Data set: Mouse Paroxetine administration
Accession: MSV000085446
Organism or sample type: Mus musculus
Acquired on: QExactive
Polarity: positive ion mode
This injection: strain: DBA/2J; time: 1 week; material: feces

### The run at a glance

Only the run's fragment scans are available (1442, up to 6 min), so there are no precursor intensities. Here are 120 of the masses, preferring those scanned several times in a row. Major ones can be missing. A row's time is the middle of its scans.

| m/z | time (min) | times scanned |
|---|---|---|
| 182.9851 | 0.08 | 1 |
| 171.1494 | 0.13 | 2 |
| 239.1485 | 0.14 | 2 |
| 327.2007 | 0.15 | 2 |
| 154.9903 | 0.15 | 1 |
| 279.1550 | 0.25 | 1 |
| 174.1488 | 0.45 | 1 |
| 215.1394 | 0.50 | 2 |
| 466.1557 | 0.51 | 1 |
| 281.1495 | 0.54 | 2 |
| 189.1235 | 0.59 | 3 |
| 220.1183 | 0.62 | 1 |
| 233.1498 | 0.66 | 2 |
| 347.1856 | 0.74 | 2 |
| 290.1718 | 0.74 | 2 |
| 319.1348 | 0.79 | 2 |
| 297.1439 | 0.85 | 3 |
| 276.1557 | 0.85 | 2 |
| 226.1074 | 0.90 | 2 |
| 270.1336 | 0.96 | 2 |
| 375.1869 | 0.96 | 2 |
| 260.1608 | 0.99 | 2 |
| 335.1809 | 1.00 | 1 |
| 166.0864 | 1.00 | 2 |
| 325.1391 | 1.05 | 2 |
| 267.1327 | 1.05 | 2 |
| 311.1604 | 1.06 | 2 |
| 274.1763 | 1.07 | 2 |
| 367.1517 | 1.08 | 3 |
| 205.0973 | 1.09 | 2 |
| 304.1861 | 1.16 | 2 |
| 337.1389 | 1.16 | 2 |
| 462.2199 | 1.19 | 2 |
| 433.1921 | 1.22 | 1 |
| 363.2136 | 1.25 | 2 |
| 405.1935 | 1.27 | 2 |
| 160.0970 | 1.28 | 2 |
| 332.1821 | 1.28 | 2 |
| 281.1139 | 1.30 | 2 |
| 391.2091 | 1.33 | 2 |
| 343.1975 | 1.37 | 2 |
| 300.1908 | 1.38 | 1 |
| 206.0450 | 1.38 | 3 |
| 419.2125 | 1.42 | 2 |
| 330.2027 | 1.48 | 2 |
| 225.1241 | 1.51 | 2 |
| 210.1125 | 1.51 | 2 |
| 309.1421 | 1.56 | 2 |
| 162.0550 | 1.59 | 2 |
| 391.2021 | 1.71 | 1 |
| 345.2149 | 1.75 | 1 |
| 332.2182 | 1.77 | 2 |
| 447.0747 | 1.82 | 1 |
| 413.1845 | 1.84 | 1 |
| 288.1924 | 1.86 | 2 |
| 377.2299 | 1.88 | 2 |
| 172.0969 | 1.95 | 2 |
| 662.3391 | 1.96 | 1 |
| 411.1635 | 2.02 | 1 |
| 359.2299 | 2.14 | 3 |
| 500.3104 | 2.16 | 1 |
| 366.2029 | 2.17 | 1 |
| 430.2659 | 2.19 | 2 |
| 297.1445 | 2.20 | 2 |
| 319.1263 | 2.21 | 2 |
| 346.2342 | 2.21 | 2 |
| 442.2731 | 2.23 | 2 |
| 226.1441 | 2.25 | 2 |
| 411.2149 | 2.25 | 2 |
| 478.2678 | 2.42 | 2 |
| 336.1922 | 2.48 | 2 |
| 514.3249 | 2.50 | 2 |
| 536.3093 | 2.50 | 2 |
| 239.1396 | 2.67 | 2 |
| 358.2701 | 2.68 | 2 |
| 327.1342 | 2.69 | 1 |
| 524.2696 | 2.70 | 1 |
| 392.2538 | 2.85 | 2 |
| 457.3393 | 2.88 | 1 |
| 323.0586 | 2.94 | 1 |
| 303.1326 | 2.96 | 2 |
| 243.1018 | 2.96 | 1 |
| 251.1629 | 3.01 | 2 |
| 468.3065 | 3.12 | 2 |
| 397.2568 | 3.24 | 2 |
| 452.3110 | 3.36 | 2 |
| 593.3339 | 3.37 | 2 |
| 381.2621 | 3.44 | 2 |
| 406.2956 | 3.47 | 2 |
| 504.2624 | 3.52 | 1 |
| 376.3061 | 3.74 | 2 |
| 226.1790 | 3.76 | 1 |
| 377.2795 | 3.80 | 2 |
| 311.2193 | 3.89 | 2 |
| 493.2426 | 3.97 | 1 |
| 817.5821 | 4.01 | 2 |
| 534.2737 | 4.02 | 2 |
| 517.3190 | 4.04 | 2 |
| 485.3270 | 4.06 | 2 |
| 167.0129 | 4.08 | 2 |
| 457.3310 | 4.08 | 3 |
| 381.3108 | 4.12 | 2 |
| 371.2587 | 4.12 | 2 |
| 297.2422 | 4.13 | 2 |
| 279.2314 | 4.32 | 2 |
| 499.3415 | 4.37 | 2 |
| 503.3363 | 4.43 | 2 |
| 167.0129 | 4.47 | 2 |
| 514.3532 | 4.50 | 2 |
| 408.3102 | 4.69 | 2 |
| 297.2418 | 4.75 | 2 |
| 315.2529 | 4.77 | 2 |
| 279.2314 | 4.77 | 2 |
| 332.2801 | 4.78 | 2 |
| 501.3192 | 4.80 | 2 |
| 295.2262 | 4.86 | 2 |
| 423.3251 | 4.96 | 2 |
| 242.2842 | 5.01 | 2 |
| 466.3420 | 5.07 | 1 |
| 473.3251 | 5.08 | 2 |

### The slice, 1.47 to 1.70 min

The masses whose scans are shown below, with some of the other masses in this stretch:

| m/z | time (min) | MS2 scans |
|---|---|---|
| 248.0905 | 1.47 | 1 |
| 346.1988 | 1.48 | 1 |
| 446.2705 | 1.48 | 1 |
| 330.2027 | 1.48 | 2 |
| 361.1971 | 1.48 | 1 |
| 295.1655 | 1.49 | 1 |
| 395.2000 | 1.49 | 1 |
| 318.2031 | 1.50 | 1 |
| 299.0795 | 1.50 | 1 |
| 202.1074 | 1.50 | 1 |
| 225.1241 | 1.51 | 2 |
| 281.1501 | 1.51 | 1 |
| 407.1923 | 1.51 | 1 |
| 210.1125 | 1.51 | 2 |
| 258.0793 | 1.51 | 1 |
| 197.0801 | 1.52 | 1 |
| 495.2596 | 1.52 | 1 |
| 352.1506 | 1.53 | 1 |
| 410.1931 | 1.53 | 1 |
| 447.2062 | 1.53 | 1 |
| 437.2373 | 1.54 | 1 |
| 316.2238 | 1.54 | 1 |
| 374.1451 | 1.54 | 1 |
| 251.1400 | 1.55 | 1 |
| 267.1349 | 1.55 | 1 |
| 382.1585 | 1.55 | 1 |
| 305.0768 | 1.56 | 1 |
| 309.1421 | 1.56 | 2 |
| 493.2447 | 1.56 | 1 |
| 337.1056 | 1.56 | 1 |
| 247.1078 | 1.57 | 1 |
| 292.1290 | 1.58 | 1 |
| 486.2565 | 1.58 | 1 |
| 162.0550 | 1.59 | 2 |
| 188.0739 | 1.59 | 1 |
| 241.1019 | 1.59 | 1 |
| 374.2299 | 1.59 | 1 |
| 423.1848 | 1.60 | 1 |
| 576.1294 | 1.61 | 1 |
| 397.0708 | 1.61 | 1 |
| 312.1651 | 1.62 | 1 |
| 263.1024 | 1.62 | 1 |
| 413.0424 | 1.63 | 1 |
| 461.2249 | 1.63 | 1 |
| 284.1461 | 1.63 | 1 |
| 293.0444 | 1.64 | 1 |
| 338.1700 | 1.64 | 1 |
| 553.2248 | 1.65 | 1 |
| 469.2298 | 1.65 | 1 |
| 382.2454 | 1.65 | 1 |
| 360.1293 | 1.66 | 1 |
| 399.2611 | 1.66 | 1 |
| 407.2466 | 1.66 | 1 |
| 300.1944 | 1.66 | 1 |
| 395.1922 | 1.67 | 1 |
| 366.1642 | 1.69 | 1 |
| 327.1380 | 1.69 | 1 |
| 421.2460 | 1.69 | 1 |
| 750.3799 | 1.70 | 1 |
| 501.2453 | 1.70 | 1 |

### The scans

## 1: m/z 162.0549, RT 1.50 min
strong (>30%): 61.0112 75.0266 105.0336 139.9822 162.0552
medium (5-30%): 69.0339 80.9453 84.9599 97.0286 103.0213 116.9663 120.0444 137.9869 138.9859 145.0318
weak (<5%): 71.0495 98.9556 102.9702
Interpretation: Ion formula C9H8NO2+; adduct and structure open. A better scan would help confirm this. Much of the strong signal is not assigned to this ion.

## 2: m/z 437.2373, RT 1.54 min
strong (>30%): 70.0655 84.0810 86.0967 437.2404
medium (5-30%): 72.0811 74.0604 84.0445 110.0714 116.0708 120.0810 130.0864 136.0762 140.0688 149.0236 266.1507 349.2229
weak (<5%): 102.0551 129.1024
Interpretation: Small ions: 136.0762 C8H10NO+, 120.0810 C8H10N+, 116.0708 C5H10NO2+, 102.0551 C4H8NO2+, 86.0967 C5H12N+, 84.0810 C5H10N+, 84.0445 C4H6NO+, 74.0604 C3H8NO+, 72.0811 C4H10N+, 70.0655 C4H8N+. Often a marker: 136.0762 (tyrosine immonium), 120.0810 (phenylalanine immonium), 86.0967 (leucine or isoleucine immonium); isomers are possible.

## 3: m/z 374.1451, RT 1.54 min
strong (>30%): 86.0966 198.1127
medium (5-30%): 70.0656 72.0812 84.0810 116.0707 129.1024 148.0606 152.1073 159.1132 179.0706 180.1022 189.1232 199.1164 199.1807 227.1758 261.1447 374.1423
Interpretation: Precursor loses C6H8O6 to 198.1127. Small ions: 152.1073 C9H14NO+, 116.0707 C5H10NO2+, 86.0966 C5H12N+, 84.0810 C5H10N+, 72.0812 C4H10N+, 70.0656 C4H8N+. Often a marker: 86.0966 (leucine or isoleucine immonium); isomers are possible.

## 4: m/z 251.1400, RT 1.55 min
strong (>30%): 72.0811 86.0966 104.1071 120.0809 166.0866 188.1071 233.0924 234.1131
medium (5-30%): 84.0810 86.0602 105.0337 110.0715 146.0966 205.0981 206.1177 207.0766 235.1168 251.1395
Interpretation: C13H19N2O3+; most likely C13H18N2O3 as [M+H]+. No structure assigned.
Peak assignments: m/z 72.0811 C4H10N+ | m/z 84.0810 C5H10N+ | m/z 86.0602 C4H8NO+ | m/z 86.0966 C5H12N+ | m/z 104.1071 C5H14NO+ | m/z 105.0337 C7H5O+ | m/z 120.0809 C8H10N+ | m/z 146.0966 C10H12N+ | m/z 166.0866 C9H12NO2+ loss of C4H7NO | m/z 188.1071 C12H14NO+ loss of CH5NO2 | m/z 205.0981 C11H13N2O2+ loss of C2H6O | m/z 206.1177 C12H16NO2+ loss of CH3NO | m/z 207.0766 C10H11N2O3+ loss of C3H8 | m/z 234.1131 C13H16NO3+ loss of NH3 | m/z 251.1395 C13H19N2O3+ (precursor)
Candidates for C13H18N2O3 [M+H]+, with the chance of each: 2-(4-aminobutanoylamino)-3-phenylpropanoic acid, NCCCC(=O)NC(Cc1ccccc1)C(=O)O (in silico): 11% | something else: 89%

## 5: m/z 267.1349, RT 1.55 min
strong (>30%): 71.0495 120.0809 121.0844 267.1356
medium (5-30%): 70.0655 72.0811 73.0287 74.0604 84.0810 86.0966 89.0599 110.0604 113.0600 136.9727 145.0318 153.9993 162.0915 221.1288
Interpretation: Tentatively H-Thr-Phe-OH, CC(O)C(N)C(=O)NC(Cc1ccccc1)C(=O)O or a related isomer (C13H18N2O4, [M+H]+). Class: Carboxylic acids and derivatives.
Peak assignments: m/z 70.0655 C4H8N+ | m/z 71.0495 C4H7O+ | m/z 72.0811 C4H10N+ | m/z 73.0287 C3H5O2+ | m/z 74.0604 C3H8NO+ | m/z 84.0810 C5H10N+ | m/z 86.0966 C5H12N+ | m/z 89.0599 C4H9O2+ | m/z 110.0604 C6H8NO+ | m/z 113.0600 C6H9O2+ | m/z 120.0809 C8H10N+ | m/z 162.0915 C10H12NO+ | m/z 221.1288 C12H17N2O2+ loss of CH2O2 | m/z 267.1356 C13H19N2O4+ (precursor)
Candidates for C13H18N2O4 [M+H]+, with the chance of each: H-Thr-Phe-OH, CC(O)C(N)C(=O)NC(Cc1ccccc1)C(=O)O: 35% | something else: 65%

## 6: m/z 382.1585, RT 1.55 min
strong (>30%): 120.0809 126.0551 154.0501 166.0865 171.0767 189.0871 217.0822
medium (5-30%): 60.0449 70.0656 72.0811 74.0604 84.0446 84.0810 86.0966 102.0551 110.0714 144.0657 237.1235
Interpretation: C17H24N3O7+; most likely C17H23N3O7 as [M+H]+. No structure assigned. Class: Polypeptides.
Peak assignments: m/z 60.0449 C2H6NO+ | m/z 70.0656 C4H8N+ | m/z 72.0811 C4H10N+ | m/z 74.0604 C3H8NO+ | m/z 84.0446 C4H6NO+ | m/z 84.0810 C5H10N+ | m/z 86.0966 C5H12N+ | m/z 102.0551 C4H8NO2+ | m/z 110.0714 C5H8N3+ | m/z 120.0809 C8H10N+ | m/z 126.0551 C6H8NO2+ | m/z 144.0657 C6H10NO3+ | m/z 154.0501 C7H8NO3+ | m/z 166.0865 C9H12NO2+ | m/z 171.0767 C7H11N2O3+ | m/z 189.0871 C7H13N2O4+ | m/z 217.0822 C8H13N2O5+ | m/z 237.1235 C12H17N2O3+
Candidates for C17H23N3O7 [M+H]+, with the chance of each: Thr-Asp-Phe, CC(O)C(N)C(=O)NC(CC(=O)O)C(=O)NC(Cc1ccccc1)C(=O)O: 13% | Asp-Thr-Phe, CC(O)C(NC(=O)C(N)CC(=O)O)C(=O)NC(Cc1ccccc1)C(=O)O: 5% | something else: 82%

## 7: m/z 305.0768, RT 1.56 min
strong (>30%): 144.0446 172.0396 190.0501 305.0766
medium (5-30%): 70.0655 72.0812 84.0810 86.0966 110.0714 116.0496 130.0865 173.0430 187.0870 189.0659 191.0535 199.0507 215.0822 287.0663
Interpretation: C14H13N2O6+; most likely C14H12N2O6 as [M+H]+. No structure assigned. Class: Carboxylic acids and derivatives.
Peak assignments: m/z 70.0655 C4H8N+ | m/z 116.0496 C8H6N+ | m/z 144.0446 C9H6NO+ | m/z 172.0396 C10H6NO2+ | m/z 187.0870 C11H11N2O+ | m/z 189.0659 C10H9N2O2+ | m/z 190.0501 C10H8NO3+ | m/z 199.0507 C11H7N2O2+ | m/z 215.0822 C12H11N2O2+ loss of C2H2O4 | m/z 287.0663 C14H11N2O5+ loss of H2O | m/z 305.0766 C14H13N2O6+ (precursor)
Candidates for C14H12N2O6 [M+H]+, with the chance of each: 2-(2-oxo-1,2-dihydroquinoline-4-carboxamido)succinic acid, O=C(O)CC(NC(=O)c1cc(O)nc2ccccc12)C(=O)O: 17% | something else: 83%

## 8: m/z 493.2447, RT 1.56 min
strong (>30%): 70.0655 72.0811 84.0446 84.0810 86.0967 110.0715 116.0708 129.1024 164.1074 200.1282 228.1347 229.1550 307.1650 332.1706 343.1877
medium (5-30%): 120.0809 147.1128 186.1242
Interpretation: Small ions: 164.1074 C10H14NO+, 147.1128 C6H15N2O2+, 120.0809 C8H10N+, 116.0708 C5H10NO2+, 86.0967 C5H12N+, 84.0810 C5H10N+, 84.0446 C4H6NO+, 72.0811 C4H10N+, 70.0655 C4H8N+. Often a marker: 120.0809 (phenylalanine immonium), 86.0967 (leucine or isoleucine immonium), 84.0810 (lysine or pipecolate immonium); isomers are possible.

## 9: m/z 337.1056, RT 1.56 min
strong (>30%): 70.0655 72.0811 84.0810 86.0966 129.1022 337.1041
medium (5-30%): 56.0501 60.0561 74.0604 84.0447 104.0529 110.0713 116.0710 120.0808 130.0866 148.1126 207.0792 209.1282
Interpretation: Small ions: 148.1126 C10H14N+, 130.0866 C6H12NO2+, 120.0808 C8H10N+, 116.0710 C5H10NO2+, 110.0713 C5H8N3+, 86.0966 C5H12N+, 84.0810 C5H10N+, 84.0447 C4H6NO+, 74.0604 C3H8NO+, 72.0811 C4H10N+, 70.0655 C4H8N+, 56.0501 C3H6N+. Often a marker: 120.0808 (phenylalanine immonium), 110.0713 (histidine immonium), 86.0966 (leucine or isoleucine immonium); isomers are possible. Ranked ion formulas (unconfirmed): C12H21N2O7S+ 0.20.

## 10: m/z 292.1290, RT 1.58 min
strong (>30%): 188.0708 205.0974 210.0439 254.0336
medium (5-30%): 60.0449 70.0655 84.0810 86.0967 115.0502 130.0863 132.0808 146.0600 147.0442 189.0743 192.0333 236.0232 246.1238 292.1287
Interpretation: Tentatively NC(CO)C(=O)NC(Cc1c[nH]c2ccccc12)C(=O)O or a related isomer (C14H17N3O4, [M+H]+). Class: Carboxylic acids and derivatives.
Peak assignments: m/z 60.0449 C2H6NO+ | m/z 70.0655 C4H8N+ | m/z 84.0810 C5H10N+ | m/z 86.0967 C5H12N+ | m/z 115.0502 C4H7N2O2+ | m/z 130.0863 C6H12NO2+ | m/z 132.0808 C9H10N+ | m/z 146.0600 C9H8NO+ | m/z 147.0442 C9H7O2+ | m/z 188.0708 C11H10NO2+ | m/z 205.0974 C11H13N2O2+ loss of C3H5NO2 | m/z 246.1238 C13H16N3O2+ loss of CH2O2 | m/z 292.1287 C14H18N3O4+ (precursor)

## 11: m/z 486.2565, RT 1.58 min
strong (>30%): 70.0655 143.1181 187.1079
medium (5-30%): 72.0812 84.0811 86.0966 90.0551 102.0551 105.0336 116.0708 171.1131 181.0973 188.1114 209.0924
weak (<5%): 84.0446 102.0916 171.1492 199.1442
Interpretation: Ion formula C21H36N5O8+; adduct and structure open.
Peak assignments: m/z 70.0655 C4H8N+ | m/z 72.0812 C4H10N+ | m/z 84.0446 C4H6NO+ | m/z 84.0811 C5H10N+ | m/z 86.0966 C5H12N+ | m/z 90.0551 C3H8NO2+ | m/z 102.0551 C4H8NO2+ | m/z 105.0336 C7H5O+ | m/z 116.0708 C5H10NO2+ | m/z 143.1181 C7H15N2O+ | m/z 171.1131 C8H15N2O2+ | m/z 171.1492 C9H19N2O+ | m/z 181.0973 C9H13N2O2+ | m/z 187.1079 C8H15N2O3+ | m/z 209.0924 C10H13N2O3+

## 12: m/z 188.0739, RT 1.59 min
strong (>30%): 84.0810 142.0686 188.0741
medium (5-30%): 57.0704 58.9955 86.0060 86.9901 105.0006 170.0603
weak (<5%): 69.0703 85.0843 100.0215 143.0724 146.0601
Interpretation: Ion formula C8H14NO2S+; adduct and structure open. Class: Carboxylic acids and derivatives.
Peak assignments: m/z 57.0704 C4H9+ | m/z 58.9955 C2H3S+ | m/z 84.0810 C5H10N+ | m/z 86.0060 C3H4NS+ | m/z 86.9901 C3H3OS+ | m/z 105.0006 C3H5O2S+ loss of C5H9N | m/z 142.0686 C7H12NS+ loss of CH2O2 | m/z 188.0741 C8H14NO2S+ (precursor)

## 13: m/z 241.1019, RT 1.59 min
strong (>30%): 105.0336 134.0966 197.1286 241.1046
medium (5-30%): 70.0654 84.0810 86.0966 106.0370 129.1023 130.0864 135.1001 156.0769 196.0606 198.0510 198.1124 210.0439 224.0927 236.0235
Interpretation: Small ions: 134.0966 C9H12N+, 86.0966 C5H12N+, 84.0810 C5H10N+, 70.0654 C4H8N+. Often a marker: 86.0966 (leucine or isoleucine immonium), 84.0810 (lysine or pipecolate immonium); isomers are possible.

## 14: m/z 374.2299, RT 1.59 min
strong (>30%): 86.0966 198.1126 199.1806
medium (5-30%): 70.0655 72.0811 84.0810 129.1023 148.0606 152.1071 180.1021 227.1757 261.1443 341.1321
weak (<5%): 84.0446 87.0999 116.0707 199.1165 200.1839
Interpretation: Tentatively Ile-Ile-Glu, CCC(C)C(N)C(=O)NC(C(=O)NC(CCC(=O)O)C(=O)O)C(C)CC or a related isomer (C17H31N3O6, [M+H]+).
Peak assignments: m/z 70.0655 C4H8N+ | m/z 72.0811 C4H10N+ | m/z 84.0446 C4H6NO+ | m/z 84.0810 C5H10N+ | m/z 86.0966 C5H12N+ | m/z 116.0707 C5H10NO2+ | m/z 129.1023 C6H13N2O+ | m/z 148.0606 C5H10NO4+ | m/z 152.1071 C9H14NO+ | m/z 180.1021 C10H14NO2+ | m/z 198.1126 C10H16NO3+ | m/z 199.1806 C11H23N2O+ | m/z 227.1757 C12H23N2O2+ | m/z 261.1443 C11H21N2O5+
Candidates for C17H31N3O6 [M+H]+, with the chance of each: Ile-Ile-Glu, CCC(C)C(N)C(=O)NC(C(=O)NC(CCC(=O)O)C(=O)O)C(C)CC: 16% | Leu-Leu-Glu, CC(C)CC(N)C(=O)NC(CC(C)C)C(=O)NC(CCC(=O)O)C(=O)O: 10% | Ile-Leu-Glu, CCC(C)C(N)C(=O)NC(CC(C)C)C(=O)NC(CCC(=O)O)C(=O)O: 7% | Leu-Ile-Glu, CCC(C)C(NC(=O)C(N)CC(C)C)C(=O)NC(CCC(=O)O)C(=O)O: 5% | something else: 62%

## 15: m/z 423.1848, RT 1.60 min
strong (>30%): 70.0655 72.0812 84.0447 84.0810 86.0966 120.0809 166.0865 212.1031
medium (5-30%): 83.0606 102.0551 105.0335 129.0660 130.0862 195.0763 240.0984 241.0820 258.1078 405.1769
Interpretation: C19H27N4O7+; most likely C19H26N4O7 as [M+H]+. No structure assigned.
Peak assignments: m/z 70.0655 C4H8N+ | m/z 72.0812 C4H10N+ | m/z 83.0606 C4H7N2+ | m/z 84.0447 C4H6NO+ | m/z 84.0810 C5H10N+ | m/z 86.0966 C5H12N+ | m/z 102.0551 C4H8NO2+ | m/z 105.0335 C7H5O+ | m/z 120.0809 C8H10N+ | m/z 129.0660 C5H9N2O2+ | m/z 130.0862 C6H12NO2+ | m/z 166.0865 C9H12NO2+ | m/z 195.0763 C9H11N2O3+ | m/z 212.1031 C9H14N3O3+ | m/z 240.0984 C10H14N3O4+ | m/z 241.0820 C10H13N2O5+ | m/z 258.1078 C10H16N3O5+ | m/z 405.1769 C19H25N4O6+ loss of H2O
Candidates for C19H26N4O7 [M+H]+, with the chance of each: Gln-Glu-Phe, NC(=O)CCC(N)C(=O)NC(CCC(=O)O)C(=O)NC(Cc1ccccc1)C(=O)O: 27% | Glu-Gln-Phe, NC(=O)CCC(NC(=O)C(N)CCC(=O)O)C(=O)NC(Cc1ccccc1)C(=O)O: 10% | something else: 63%

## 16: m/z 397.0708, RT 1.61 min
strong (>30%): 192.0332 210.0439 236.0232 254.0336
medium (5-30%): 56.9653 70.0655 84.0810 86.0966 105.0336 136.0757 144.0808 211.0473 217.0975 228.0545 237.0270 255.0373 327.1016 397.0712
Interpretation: Small ions: 144.0808 C10H10N+, 86.0966 C5H12N+, 84.0810 C5H10N+, 70.0655 C4H8N+. Ranked ion formulas (unconfirmed): C16H17N2O8S+ 0.37.

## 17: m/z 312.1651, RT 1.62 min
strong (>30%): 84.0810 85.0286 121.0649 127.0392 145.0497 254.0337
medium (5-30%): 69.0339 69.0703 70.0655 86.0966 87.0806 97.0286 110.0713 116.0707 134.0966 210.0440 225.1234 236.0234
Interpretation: Ion formula C12H26NO8+; adduct and structure open.
Peak assignments: m/z 69.0339 C4H5O+ | m/z 69.0703 C5H9+ | m/z 85.0286 C4H5O2+ | m/z 87.0806 C5H11O+ | m/z 97.0286 C5H5O2+ | m/z 121.0649 C8H9O+ | m/z 127.0392 C6H7O3+ | m/z 145.0497 C6H9O4+

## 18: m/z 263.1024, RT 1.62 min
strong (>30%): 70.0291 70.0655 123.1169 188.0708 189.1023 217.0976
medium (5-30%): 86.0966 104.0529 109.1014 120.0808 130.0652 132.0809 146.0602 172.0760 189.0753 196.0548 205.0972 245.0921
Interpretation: C13H15N2O4+; most likely C13H14N2O4 as [M+H]+. No structure assigned.
Peak assignments: m/z 70.0291 C3H4NO+ | m/z 70.0655 C4H8N+ | m/z 120.0808 C8H10N+ | m/z 130.0652 C9H8N+ | m/z 132.0809 C9H10N+ | m/z 146.0602 C9H8NO+ | m/z 172.0760 C11H10NO+ loss of C2H5NO3 | m/z 188.0708 C11H10NO2+ loss of C2H5NO2 | m/z 189.1023 C11H13N2O+ loss of C2H2O3 | m/z 205.0972 C11H13N2O2+ loss of C2H2O2 | m/z 217.0976 C12H13N2O2+ loss of CH2O2 | m/z 245.0921 C13H13N2O3+ loss of H2O

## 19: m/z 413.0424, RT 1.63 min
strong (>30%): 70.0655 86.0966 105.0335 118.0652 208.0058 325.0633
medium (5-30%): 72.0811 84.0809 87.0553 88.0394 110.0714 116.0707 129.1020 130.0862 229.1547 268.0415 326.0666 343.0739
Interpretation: Reads as iron adduct ion (FeC18H17N2O6+).

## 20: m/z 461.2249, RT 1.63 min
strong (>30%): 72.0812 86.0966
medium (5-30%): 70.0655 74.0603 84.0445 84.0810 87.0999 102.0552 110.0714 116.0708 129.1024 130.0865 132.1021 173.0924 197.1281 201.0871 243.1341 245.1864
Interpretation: C19H33N4O9+; most likely C19H32N4O9 as [M+H]+. No structure assigned. Class: Polypeptides.
Peak assignments: m/z 70.0655 C4H8N+ | m/z 72.0812 C4H10N+ | m/z 74.0603 C3H8NO+ | m/z 84.0445 C4H6NO+ | m/z 84.0810 C5H10N+ | m/z 86.0966 C5H12N+ | m/z 102.0552 C4H8NO2+ | m/z 110.0714 C5H8N3+ | m/z 116.0708 C5H10NO2+ | m/z 129.1024 C6H13N2O+ | m/z 130.0865 C6H12NO2+ | m/z 132.1021 C6H14NO2+ | m/z 173.0924 C7H13N2O3+ | m/z 197.1281 C10H17N2O2+ | m/z 201.0871 C8H13N2O4+ | m/z 243.1341 C11H19N2O4+ | m/z 245.1864 C12H25N2O3+

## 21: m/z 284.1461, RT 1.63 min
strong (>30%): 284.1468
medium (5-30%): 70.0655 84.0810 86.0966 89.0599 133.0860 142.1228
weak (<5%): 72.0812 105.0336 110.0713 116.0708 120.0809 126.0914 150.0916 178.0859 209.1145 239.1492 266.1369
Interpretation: Precursor loses H2O to 266.1369, C2H5NO2 to 209.1145. Small ions: 120.0809 C8H10N+, 116.0708 C5H10NO2+, 89.0599 C4H9O2+, 86.0966 C5H12N+, 84.0810 C5H10N+, 72.0812 C4H10N+, 70.0655 C4H8N+. Often a marker: 89.0599 (polyethylene glycol unit), 86.0966 (leucine or isoleucine immonium), 84.0810 (lysine or pipecolate immonium); isomers are possible. Ranked ion formulas (unconfirmed): C12H23NNaO5+ 0.12.

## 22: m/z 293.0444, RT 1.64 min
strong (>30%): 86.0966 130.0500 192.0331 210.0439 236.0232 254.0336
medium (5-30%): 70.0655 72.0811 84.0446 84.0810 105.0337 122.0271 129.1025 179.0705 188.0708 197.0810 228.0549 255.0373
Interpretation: Reads as calcium adduct ion (CaC11H13N2O5+).

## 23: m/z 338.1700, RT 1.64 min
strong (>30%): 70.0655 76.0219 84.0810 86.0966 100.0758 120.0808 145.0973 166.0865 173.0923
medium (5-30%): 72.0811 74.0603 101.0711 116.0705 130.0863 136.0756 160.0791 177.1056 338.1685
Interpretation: Tentatively Thr-Ala-Phe, CC(NC(=O)C(N)C(C)O)C(=O)NC(Cc1ccccc1)C(=O)O or a related isomer (C16H23N3O5, [M+H]+).
Peak assignments: m/z 70.0655 C4H8N+ | m/z 72.0811 C4H10N+ | m/z 74.0603 C3H8NO+ | m/z 84.0810 C5H10N+ | m/z 86.0966 C5H12N+ | m/z 100.0758 C5H10NO+ | m/z 101.0711 C4H9N2O+ | m/z 116.0705 C5H10NO2+ | m/z 120.0808 C8H10N+ | m/z 130.0863 C6H12NO2+ | m/z 136.0756 C8H10NO+ | m/z 145.0973 C6H13N2O2+ | m/z 166.0865 C9H12NO2+ | m/z 173.0923 C7H13N2O3+ | m/z 338.1685 C16H24N3O5+ (precursor)
Candidates for C16H23N3O5 [M+H]+, with the chance of each: Thr-Ala-Phe, CC(NC(=O)C(N)C(C)O)C(=O)NC(Cc1ccccc1)C(=O)O: 27% | Ala-Thr-Phe, CC(N)C(=O)NC(C(=O)NC(Cc1ccccc1)C(=O)O)C(C)O: 5% | something else: 68%

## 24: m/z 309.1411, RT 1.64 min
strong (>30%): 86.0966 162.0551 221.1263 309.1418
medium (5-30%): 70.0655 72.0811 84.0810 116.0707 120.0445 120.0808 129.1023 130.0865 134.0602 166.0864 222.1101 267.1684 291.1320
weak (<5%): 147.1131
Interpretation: Precursor loses H2O to 291.1320. Small ions: 147.1131 C6H15N2O2+, 120.0808 C8H10N+, 116.0707 C5H10NO2+, 86.0966 C5H12N+, 84.0810 C5H10N+, 72.0811 C4H10N+, 70.0655 C4H8N+. Often a marker: 120.0808 (phenylalanine immonium), 86.0966 (leucine or isoleucine immonium), 84.0810 (lysine or pipecolate immonium); isomers are possible.

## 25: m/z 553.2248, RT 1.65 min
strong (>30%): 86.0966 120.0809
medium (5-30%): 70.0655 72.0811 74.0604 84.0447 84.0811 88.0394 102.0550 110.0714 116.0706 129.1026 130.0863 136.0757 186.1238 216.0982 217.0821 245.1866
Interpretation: Small ions: 129.1026 C6H13N2O+, 120.0809 C8H10N+, 116.0706 C5H10NO2+, 102.0550 C4H8NO2+, 88.0394 C3H6NO2+, 86.0966 C5H12N+, 84.0811 C5H10N+, 84.0447 C4H6NO+, 74.0604 C3H8NO+, 72.0811 C4H10N+, 70.0655 C4H8N+. Often a marker: 120.0809 (phenylalanine immonium), 86.0966 (leucine or isoleucine immonium), 84.0811 (lysine or pipecolate immonium); isomers are possible.

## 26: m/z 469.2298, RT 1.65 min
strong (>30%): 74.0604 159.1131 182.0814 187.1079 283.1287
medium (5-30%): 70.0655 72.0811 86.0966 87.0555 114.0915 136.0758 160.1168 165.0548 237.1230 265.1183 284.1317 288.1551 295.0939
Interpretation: C21H33N4O8+; most likely C21H32N4O8 as [M+H]+. No structure assigned. Class: Polypeptides.
Peak assignments: m/z 70.0655 C4H8N+ | m/z 72.0811 C4H10N+ | m/z 74.0604 C3H8NO+ | m/z 86.0966 C5H12N+ | m/z 87.0555 C3H7N2O+ | m/z 114.0915 C6H12NO+ | m/z 136.0758 C8H10NO+ | m/z 159.1131 C7H15N2O2+ | m/z 165.0548 C9H9O3+ | m/z 182.0814 C9H12NO3+ | m/z 187.1079 C8H15N2O3+ | m/z 237.1230 C12H17N2O3+ | m/z 265.1183 C13H17N2O4+ | m/z 283.1287 C13H19N2O5+ | m/z 288.1551 C12H22N3O5+ | m/z 295.0939 C13H15N2O6+
Candidates for C21H32N4O8 [M+H]+, with the chance of each: CC(C)C(NC(=O)C(N)CO)C(=O)NC(C(=O)NC(Cc1ccc(O)cc1)C(=O)O)C(C)O (in silico): 19% | something else: 81%

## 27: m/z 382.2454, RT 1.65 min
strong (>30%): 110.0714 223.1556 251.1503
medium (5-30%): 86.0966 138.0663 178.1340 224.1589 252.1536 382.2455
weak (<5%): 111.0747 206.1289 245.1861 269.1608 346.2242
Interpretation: C18H32N5O4+; most likely C18H31N5O4 as [M+H]+. No structure assigned. Class: Polypeptides.
Peak assignments: m/z 86.0966 C5H12N+ | m/z 110.0714 C5H8N3+ | m/z 138.0663 C6H8N3O+ | m/z 178.1340 C10H16N3+ | m/z 206.1289 C11H16N3O+ | m/z 223.1556 C11H19N4O+ | m/z 245.1861 C12H25N2O3+ | m/z 251.1503 C12H19N4O2+ | m/z 382.2455 C18H32N5O4+ (precursor)
Candidates for C18H31N5O4 [M+H]+, with the chance of each: CC(C)CC(NC(=O)C(CC(C)C)NC(=O)C(N)Cc1cnc[nH]1)C(=O)O: 16% | CCC(C)C(NC(=O)C(CC(C)C)NC(=O)C(N)Cc1cnc[nH]1)C(=O)O: 8% | CCC(C)C(NC(=O)C(NC(=O)C(N)Cc1cnc[nH]1)C(C)CC)C(=O)O: 8% | CCC(C)C(NC(=O)C(N)Cc1cnc[nH]1)C(=O)NC(CC(C)C)C(=O)O: 6% | something else: 62%

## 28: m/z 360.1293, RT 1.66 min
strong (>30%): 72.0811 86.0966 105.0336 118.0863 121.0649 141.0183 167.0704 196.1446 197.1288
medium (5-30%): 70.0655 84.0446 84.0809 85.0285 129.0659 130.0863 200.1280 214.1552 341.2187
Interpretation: Small ions: 129.0659 C5H9N2O2+, 118.0863 C5H12NO2+, 86.0966 C5H12N+, 85.0285 C4H5O2+, 84.0809 C5H10N+, 84.0446 C4H6NO+, 72.0811 C4H10N+, 70.0655 C4H8N+. Often a marker: 86.0966 (leucine or isoleucine immonium), 84.0809 (lysine or pipecolate immonium); isomers are possible.

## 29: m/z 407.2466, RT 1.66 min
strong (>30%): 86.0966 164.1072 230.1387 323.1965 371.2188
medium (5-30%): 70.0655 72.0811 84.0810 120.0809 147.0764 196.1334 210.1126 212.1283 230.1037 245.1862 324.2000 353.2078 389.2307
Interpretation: Small ions: 147.0764 C5H11N2O3+, 120.0809 C8H10N+, 86.0966 C5H12N+, 84.0810 C5H10N+, 72.0811 C4H10N+, 70.0655 C4H8N+. Often a marker: 86.0966 (leucine or isoleucine immonium); isomers are possible.

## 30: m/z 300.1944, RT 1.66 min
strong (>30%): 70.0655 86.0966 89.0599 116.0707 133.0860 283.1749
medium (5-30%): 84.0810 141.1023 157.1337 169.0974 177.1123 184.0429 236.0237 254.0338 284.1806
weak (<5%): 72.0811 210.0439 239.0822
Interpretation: C14H26N3O4+; most likely C14H25N3O4 as [M+H]+. No structure assigned.
Peak assignments: m/z 70.0655 C4H8N+ | m/z 72.0811 C4H10N+ | m/z 84.0810 C5H10N+ | m/z 86.0966 C5H12N+ | m/z 116.0707 C5H10NO2+ | m/z 141.1023 C7H13N2O+ | m/z 157.1337 C8H17N2O+ | m/z 169.0974 C8H13N2O2+
Candidates for C14H25N3O4 [M+H]+, with the chance of each: Leu-Ala-Pro, CC(C)CC(N)C(=O)NC(C)C(=O)N1CCCC1C(=O)O: 8% | Ala-Ile-Pro, CCC(C)C(NC(=O)C(C)N)C(=O)N1CCCC1C(=O)O: 5% | Ile-Ala-Pro, CCC(C)C(N)C(=O)NC(C)C(=O)N1CCCC1C(=O)O: 4% | something else: 83%

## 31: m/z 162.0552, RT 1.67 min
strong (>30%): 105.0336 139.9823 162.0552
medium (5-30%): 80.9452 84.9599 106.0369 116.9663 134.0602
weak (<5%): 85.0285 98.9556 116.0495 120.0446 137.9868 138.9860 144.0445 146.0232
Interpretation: Ion formula C9H8NO2+; adduct and structure open.
Peak assignments: m/z 105.0336 C7H5O+ loss of C2H3NO | m/z 134.0602 C8H8NO+ loss of CO | m/z 144.0445 C9H6NO+ loss of H2O | m/z 162.0552 C9H8NO2+ (precursor)
Candidates, with the chance of each: Hippuric acid, O=C(O)CNC(=O)c1ccccc1 as [M+H-H2O]+: 44% | 2-phenyloxazol-5(4H)-one, O=C1CN=C(c2ccccc2)O1 as [M+H]+: 6% | something else: 50%

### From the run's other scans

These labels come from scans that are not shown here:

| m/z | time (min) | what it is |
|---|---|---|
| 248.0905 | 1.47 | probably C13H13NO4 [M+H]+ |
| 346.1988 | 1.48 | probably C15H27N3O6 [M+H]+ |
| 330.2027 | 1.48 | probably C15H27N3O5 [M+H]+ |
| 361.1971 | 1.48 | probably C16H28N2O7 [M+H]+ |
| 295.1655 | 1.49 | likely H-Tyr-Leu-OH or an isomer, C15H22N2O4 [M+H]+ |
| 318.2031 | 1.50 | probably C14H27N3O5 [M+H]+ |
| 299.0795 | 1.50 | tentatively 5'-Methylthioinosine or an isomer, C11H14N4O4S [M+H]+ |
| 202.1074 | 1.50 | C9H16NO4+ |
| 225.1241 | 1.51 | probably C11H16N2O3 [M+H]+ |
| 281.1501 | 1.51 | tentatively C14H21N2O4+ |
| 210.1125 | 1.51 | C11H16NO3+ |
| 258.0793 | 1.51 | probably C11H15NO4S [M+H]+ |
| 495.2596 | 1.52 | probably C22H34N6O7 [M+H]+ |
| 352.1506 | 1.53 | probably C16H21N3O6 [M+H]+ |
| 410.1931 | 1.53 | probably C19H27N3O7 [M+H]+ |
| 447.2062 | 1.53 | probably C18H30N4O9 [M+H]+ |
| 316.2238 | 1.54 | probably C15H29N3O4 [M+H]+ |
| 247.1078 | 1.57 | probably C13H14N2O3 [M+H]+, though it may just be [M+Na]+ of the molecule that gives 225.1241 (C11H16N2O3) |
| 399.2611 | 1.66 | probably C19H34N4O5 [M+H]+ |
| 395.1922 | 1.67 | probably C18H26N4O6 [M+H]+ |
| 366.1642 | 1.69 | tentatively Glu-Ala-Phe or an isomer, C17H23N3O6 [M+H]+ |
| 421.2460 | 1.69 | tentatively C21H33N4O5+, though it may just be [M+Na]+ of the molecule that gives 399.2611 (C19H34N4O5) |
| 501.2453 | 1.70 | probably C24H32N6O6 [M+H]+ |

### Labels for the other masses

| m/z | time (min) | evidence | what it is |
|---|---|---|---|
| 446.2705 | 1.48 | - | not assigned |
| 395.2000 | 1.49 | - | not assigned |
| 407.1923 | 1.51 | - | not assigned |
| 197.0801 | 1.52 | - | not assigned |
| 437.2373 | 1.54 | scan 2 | not assigned |
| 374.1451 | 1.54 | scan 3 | not assigned |
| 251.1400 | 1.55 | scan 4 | probably C13H18N2O3 [M+H]+ |
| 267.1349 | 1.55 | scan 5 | tentatively H-Thr-Phe-OH or an isomer, C13H18N2O4 [M+H]+ |
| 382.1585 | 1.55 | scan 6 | probably C17H23N3O7 [M+H]+ |
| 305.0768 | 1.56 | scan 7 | probably C14H12N2O6 [M+H]+ |
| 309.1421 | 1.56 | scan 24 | not assigned |
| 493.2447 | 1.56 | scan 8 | not assigned |
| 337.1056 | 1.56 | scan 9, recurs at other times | not assigned (perhaps background, or a peak's tail) |
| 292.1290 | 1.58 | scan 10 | tentatively NC(CO)C(=O)NC(Cc1c[nH]c2ccccc12)C(=O)O or an isomer, C14H17N3O4 [M+H]+ |
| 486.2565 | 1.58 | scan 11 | C21H36N5O8+ |
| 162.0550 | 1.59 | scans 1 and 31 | probably C9H8NO2+ (the spectrum may be mixed) |
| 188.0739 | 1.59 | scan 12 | C8H14NO2S+ |
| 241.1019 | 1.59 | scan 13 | not assigned |
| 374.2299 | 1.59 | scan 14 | tentatively Ile-Ile-Glu or an isomer, C17H31N3O6 [M+H]+ |
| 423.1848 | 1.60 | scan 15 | probably C19H26N4O7 [M+H]+ |
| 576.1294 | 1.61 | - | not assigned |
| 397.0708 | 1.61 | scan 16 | not assigned |
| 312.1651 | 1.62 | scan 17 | C12H26NO8+ |
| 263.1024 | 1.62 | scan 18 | probably C13H14N2O4 [M+H]+ |
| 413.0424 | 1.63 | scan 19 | probably an iron adduct ion |
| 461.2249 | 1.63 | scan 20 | probably C19H32N4O9 [M+H]+ |
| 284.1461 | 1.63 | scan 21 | not assigned |
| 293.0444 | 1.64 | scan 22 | probably a calcium adduct ion |
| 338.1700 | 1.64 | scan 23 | tentatively Thr-Ala-Phe or an isomer, C16H23N3O5 [M+H]+ |
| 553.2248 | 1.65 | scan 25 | not assigned |
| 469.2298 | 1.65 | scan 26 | probably C21H32N4O8 [M+H]+ |
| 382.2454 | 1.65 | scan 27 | probably C18H31N5O4 [M+H]+ |
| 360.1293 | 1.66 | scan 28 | not assigned |
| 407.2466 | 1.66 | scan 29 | not assigned |
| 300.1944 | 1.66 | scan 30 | probably C14H25N3O4 [M+H]+ |
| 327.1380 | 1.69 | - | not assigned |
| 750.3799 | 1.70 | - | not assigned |